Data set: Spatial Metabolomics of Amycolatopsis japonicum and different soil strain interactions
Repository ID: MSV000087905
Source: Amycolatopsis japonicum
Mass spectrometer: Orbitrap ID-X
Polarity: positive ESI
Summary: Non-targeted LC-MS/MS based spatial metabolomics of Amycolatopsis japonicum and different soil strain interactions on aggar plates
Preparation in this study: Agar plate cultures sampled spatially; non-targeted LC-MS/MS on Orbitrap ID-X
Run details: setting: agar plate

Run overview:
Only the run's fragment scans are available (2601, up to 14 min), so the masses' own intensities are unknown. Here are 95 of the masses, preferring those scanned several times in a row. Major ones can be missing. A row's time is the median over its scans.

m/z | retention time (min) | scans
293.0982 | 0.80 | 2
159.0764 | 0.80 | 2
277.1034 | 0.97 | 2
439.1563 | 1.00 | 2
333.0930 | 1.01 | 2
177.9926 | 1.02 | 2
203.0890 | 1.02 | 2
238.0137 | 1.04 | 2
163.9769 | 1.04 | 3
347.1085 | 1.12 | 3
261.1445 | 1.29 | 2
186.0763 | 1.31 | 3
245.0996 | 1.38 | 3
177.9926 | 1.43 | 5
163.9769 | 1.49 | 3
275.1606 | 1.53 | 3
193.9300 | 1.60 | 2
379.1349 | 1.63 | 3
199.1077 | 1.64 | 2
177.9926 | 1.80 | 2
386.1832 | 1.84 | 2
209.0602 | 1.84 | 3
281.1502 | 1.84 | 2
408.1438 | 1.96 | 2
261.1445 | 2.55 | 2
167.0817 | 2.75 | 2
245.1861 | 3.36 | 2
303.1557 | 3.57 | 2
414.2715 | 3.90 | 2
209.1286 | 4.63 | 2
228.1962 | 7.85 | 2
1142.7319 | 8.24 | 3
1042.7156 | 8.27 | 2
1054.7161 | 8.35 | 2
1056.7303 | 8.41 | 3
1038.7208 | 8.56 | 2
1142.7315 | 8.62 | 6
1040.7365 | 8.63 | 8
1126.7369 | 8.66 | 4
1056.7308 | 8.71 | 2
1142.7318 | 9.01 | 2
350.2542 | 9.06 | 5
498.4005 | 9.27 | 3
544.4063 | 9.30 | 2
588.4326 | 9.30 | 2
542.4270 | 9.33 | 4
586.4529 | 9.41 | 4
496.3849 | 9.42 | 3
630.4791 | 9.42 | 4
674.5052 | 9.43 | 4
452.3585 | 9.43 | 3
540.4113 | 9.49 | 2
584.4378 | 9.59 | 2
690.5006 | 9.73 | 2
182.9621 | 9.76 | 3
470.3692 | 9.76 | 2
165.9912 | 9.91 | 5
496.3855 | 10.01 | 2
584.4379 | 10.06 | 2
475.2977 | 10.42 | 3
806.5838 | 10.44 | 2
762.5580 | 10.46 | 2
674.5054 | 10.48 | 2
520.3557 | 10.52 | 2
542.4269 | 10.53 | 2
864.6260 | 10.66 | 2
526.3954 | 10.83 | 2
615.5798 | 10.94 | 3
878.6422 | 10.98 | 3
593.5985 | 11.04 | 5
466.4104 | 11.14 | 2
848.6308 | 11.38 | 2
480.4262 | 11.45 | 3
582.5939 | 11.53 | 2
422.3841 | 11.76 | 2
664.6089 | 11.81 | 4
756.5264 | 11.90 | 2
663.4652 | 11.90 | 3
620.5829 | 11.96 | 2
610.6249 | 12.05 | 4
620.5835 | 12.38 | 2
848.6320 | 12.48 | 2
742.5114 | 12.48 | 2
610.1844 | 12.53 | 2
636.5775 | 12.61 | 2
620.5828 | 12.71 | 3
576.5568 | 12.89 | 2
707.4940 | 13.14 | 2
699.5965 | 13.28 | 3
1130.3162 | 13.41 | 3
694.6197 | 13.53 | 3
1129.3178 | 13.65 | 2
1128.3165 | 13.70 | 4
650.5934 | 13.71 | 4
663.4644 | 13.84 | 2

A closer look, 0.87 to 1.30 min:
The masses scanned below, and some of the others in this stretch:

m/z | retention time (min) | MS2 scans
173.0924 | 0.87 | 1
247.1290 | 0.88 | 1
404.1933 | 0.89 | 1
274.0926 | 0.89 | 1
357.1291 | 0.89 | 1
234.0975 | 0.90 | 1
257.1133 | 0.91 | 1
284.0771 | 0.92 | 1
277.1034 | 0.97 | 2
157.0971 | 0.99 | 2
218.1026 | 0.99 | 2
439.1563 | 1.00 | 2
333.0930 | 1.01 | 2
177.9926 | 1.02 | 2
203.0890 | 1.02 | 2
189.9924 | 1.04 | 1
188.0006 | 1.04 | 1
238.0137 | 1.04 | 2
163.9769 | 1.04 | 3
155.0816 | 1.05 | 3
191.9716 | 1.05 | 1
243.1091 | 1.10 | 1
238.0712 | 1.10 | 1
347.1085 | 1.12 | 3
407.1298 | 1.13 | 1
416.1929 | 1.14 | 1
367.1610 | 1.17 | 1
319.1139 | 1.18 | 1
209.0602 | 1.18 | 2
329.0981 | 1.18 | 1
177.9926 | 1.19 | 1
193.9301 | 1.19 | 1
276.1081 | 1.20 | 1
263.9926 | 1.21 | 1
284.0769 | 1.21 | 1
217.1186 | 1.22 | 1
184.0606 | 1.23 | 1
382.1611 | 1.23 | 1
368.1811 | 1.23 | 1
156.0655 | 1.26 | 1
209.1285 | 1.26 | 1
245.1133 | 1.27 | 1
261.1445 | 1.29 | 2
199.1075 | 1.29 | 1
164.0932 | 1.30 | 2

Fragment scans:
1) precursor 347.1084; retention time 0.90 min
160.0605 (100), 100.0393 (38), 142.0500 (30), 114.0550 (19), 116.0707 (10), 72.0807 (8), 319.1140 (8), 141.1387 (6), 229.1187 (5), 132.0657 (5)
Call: Ion formula probably C13H19N2O9+.

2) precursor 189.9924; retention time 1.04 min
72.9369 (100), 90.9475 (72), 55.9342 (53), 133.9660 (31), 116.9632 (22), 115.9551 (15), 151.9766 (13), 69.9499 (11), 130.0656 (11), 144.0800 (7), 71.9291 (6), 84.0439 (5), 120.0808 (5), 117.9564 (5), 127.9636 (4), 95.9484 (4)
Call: Likely inorganic or metal-containing ion.

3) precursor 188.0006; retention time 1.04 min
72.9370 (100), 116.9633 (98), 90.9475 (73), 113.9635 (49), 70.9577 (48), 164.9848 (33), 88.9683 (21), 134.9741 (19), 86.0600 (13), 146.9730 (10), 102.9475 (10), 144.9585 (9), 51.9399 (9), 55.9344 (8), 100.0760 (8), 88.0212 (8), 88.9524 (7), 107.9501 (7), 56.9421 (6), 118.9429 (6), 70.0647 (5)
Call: Likely inorganic or metal-containing ion.

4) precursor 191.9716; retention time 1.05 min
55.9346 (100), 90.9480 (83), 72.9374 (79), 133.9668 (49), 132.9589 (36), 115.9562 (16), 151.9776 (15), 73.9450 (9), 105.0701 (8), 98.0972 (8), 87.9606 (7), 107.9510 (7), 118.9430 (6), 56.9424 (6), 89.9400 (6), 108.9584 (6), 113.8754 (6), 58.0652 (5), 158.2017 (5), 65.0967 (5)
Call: Likely inorganic or metal-containing ion.

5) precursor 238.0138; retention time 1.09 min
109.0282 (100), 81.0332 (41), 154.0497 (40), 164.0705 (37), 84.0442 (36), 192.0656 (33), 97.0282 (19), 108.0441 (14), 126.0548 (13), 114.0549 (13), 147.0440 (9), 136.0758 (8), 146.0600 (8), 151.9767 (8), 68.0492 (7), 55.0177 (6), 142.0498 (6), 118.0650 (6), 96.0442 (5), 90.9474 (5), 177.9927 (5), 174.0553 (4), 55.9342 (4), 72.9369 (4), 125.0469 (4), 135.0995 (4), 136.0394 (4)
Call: Likely inorganic or metal-containing ion. This scan alone may not settle the call.

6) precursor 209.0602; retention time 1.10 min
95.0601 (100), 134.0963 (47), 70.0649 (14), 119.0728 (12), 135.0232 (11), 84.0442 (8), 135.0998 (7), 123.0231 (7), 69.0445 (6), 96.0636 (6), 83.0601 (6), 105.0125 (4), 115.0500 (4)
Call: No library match. No confident formula. Fragments with one fitting formula: 134.0963 C9H12N+, 95.0601 C5H7N2+, 84.0442 C4H6NO+, 70.0649 C4H8N+, 69.0445 C3H5N2+.

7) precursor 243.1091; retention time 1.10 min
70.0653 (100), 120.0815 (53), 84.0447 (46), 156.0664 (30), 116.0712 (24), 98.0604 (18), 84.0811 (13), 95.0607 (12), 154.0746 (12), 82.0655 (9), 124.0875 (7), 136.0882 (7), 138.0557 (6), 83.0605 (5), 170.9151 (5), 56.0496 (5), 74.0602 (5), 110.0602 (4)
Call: The ion is C9H15N4O4+.

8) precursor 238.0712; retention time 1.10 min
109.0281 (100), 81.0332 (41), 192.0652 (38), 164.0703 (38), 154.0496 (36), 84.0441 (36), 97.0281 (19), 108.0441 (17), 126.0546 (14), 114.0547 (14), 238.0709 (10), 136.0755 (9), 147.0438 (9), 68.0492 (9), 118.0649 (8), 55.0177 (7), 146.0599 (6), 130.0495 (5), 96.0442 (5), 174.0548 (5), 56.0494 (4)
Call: C11H12NO5+; most likely C11H11NO5 as [M+H]+. No structure assigned. Class: Carboxylic acids and derivatives.
Candidates for C11H11NO5 [M+H]+, with the chance of each: 0.38 O=C(CN1C(=O)CCC1C(=O)O)c1ccco1; 0.62 something else

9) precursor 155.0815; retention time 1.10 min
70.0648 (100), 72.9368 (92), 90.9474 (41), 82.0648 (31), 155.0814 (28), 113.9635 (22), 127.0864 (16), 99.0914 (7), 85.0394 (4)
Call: [M+H]+ of C7H10N2O2; probably Cyclo-prolylglycine, O=C1NCC(=O)N2CCCC12 or a near isomer.

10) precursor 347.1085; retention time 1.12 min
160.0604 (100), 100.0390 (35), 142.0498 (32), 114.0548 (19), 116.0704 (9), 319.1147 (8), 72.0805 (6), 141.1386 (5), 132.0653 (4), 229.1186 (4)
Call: Ion formula probably C13H19N2O9+.

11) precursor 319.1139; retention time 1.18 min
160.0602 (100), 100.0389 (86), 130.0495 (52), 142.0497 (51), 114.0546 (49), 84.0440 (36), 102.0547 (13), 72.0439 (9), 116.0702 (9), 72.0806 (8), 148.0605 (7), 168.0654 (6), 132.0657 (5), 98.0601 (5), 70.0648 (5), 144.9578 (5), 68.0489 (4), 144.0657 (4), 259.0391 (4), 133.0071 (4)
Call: The ion is C12H19N2O8+. Class: Carboxylic acids and derivatives.

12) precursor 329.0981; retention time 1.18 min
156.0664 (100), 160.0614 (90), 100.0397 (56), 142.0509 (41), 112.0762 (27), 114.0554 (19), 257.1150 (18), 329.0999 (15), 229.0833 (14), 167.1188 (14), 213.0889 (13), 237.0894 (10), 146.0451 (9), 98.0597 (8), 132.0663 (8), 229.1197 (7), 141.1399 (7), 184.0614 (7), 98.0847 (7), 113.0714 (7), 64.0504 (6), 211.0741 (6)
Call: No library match. No confident formula. Fragments with one fitting formula: 160.0614 C7H6N5+, 98.0597 C5H8NO+.

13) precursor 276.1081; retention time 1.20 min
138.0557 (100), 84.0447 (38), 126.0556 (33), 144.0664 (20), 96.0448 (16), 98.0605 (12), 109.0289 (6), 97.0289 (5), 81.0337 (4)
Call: The ion is C11H18NO7+. Class: Organooxygen compounds.

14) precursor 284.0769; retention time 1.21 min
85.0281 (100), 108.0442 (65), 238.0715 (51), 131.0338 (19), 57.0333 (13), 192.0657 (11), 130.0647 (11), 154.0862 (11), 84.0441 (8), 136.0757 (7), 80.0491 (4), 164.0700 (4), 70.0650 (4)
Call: The ion is C12H14NO7+.

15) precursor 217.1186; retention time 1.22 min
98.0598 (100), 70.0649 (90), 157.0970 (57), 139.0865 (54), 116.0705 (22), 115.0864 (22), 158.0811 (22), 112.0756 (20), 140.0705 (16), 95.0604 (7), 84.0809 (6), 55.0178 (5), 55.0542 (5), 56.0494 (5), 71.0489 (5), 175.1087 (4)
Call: C9H17N2O4+; most likely C9H16N2O4 as [M+H]+. No structure assigned. Class: Carboxylic acids and derivatives.
Candidates for C9H16N2O4 [M+H]+, with the chance of each: 0.36 2,5-Bis(acetylamino)pentanoic acid, CC(=O)NCCCC(NC(C)=O)C(=O)O; 0.03 5-amino-2-(diacetylamino)pentanoic acid, CC(=O)N(C(C)=O)C(CCCN)C(=O)O; 0.61 something else

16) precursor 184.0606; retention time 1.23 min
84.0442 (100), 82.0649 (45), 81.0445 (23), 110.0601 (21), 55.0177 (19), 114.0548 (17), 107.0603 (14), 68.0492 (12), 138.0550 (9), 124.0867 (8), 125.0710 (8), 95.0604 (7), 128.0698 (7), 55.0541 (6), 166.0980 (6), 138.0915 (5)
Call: The ion is C8H10NO4+.

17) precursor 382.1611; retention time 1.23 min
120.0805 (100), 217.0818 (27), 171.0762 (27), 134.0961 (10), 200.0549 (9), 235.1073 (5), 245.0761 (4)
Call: C17H24N3O7+; most likely C17H23N3O7 as [M+H]+. No structure assigned. Class: Carboxylic acids and derivatives.
Candidates for C17H23N3O7 [M+H]+, with the chance of each: 0.07 Phe-Glu-Ser, NC(Cc1ccccc1)C(=O)NC(CCC(=O)O)C(=O)NC(CO)C(=O)O; 0.06 Phe-Ser-Glu, NC(Cc1ccccc1)C(=O)NC(CO)C(=O)NC(CCC(=O)O)C(=O)O; 0.04 NC(Cc1ccccc1)C(=O)NC(CNC(CCC(=O)O)C(=O)O)C(=O)O (in silico); 0.83 something else

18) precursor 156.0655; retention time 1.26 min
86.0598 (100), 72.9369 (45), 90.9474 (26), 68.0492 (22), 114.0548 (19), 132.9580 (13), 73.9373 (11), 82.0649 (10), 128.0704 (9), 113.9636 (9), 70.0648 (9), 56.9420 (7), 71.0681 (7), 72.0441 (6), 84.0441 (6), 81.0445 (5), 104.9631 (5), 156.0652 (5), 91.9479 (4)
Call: The ion is C7H10NO3+. This scan alone may not settle the call.

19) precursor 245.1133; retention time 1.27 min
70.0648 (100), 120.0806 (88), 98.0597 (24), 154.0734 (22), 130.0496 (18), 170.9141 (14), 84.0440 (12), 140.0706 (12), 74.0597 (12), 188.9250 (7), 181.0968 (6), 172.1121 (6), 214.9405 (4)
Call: The ion is C10H17N2O5+. Class: Carboxylic acids and derivatives. This scan alone may not settle the call.

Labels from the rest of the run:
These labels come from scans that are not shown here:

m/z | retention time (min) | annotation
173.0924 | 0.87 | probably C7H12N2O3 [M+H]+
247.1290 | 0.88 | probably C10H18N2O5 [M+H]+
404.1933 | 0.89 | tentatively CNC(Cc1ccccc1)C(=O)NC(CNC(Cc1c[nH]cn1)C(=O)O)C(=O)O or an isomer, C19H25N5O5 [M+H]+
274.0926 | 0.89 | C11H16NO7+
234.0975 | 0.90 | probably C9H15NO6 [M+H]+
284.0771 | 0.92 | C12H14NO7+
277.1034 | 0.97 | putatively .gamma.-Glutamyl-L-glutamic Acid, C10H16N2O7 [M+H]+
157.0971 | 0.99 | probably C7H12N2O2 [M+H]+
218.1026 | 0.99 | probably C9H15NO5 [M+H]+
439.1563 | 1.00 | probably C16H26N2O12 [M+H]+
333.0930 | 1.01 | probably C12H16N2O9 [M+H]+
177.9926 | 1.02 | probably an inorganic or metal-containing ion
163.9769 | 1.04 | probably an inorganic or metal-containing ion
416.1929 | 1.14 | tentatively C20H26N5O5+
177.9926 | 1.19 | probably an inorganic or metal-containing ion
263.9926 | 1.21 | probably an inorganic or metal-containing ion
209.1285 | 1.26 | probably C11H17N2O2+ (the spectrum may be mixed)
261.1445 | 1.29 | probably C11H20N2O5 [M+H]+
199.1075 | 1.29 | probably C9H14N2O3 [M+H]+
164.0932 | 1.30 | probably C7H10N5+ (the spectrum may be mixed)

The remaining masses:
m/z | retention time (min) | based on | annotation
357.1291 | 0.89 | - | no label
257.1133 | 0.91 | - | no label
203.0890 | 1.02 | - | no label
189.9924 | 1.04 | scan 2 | probably an inorganic or metal-containing ion
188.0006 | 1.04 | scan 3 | probably an inorganic or metal-containing ion
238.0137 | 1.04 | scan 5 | probably an inorganic or metal-containing ion
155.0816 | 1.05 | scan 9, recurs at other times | likely Cyclo-prolylglycine or an isomer, C7H10N2O2 [M+H]+ (perhaps background, or a peak's tail)
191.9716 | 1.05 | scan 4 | probably an inorganic or metal-containing ion
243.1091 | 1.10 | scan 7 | C9H15N4O4+
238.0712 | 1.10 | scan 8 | probably C11H11NO5 [M+H]+
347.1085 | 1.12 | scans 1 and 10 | tentatively C13H19N2O9+
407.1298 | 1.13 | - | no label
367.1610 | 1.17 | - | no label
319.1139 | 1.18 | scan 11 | C12H19N2O8+
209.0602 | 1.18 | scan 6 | no label
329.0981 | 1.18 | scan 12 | no label
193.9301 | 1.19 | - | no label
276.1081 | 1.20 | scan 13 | C11H18NO7+
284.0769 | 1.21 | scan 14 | C12H14NO7+
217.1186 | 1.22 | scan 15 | probably C9H16N2O4 [M+H]+
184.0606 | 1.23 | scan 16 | C8H10NO4+
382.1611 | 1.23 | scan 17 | probably C17H23N3O7 [M+H]+
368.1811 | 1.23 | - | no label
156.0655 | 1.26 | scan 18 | probably C7H10NO3+
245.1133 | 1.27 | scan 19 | probably C10H17N2O5+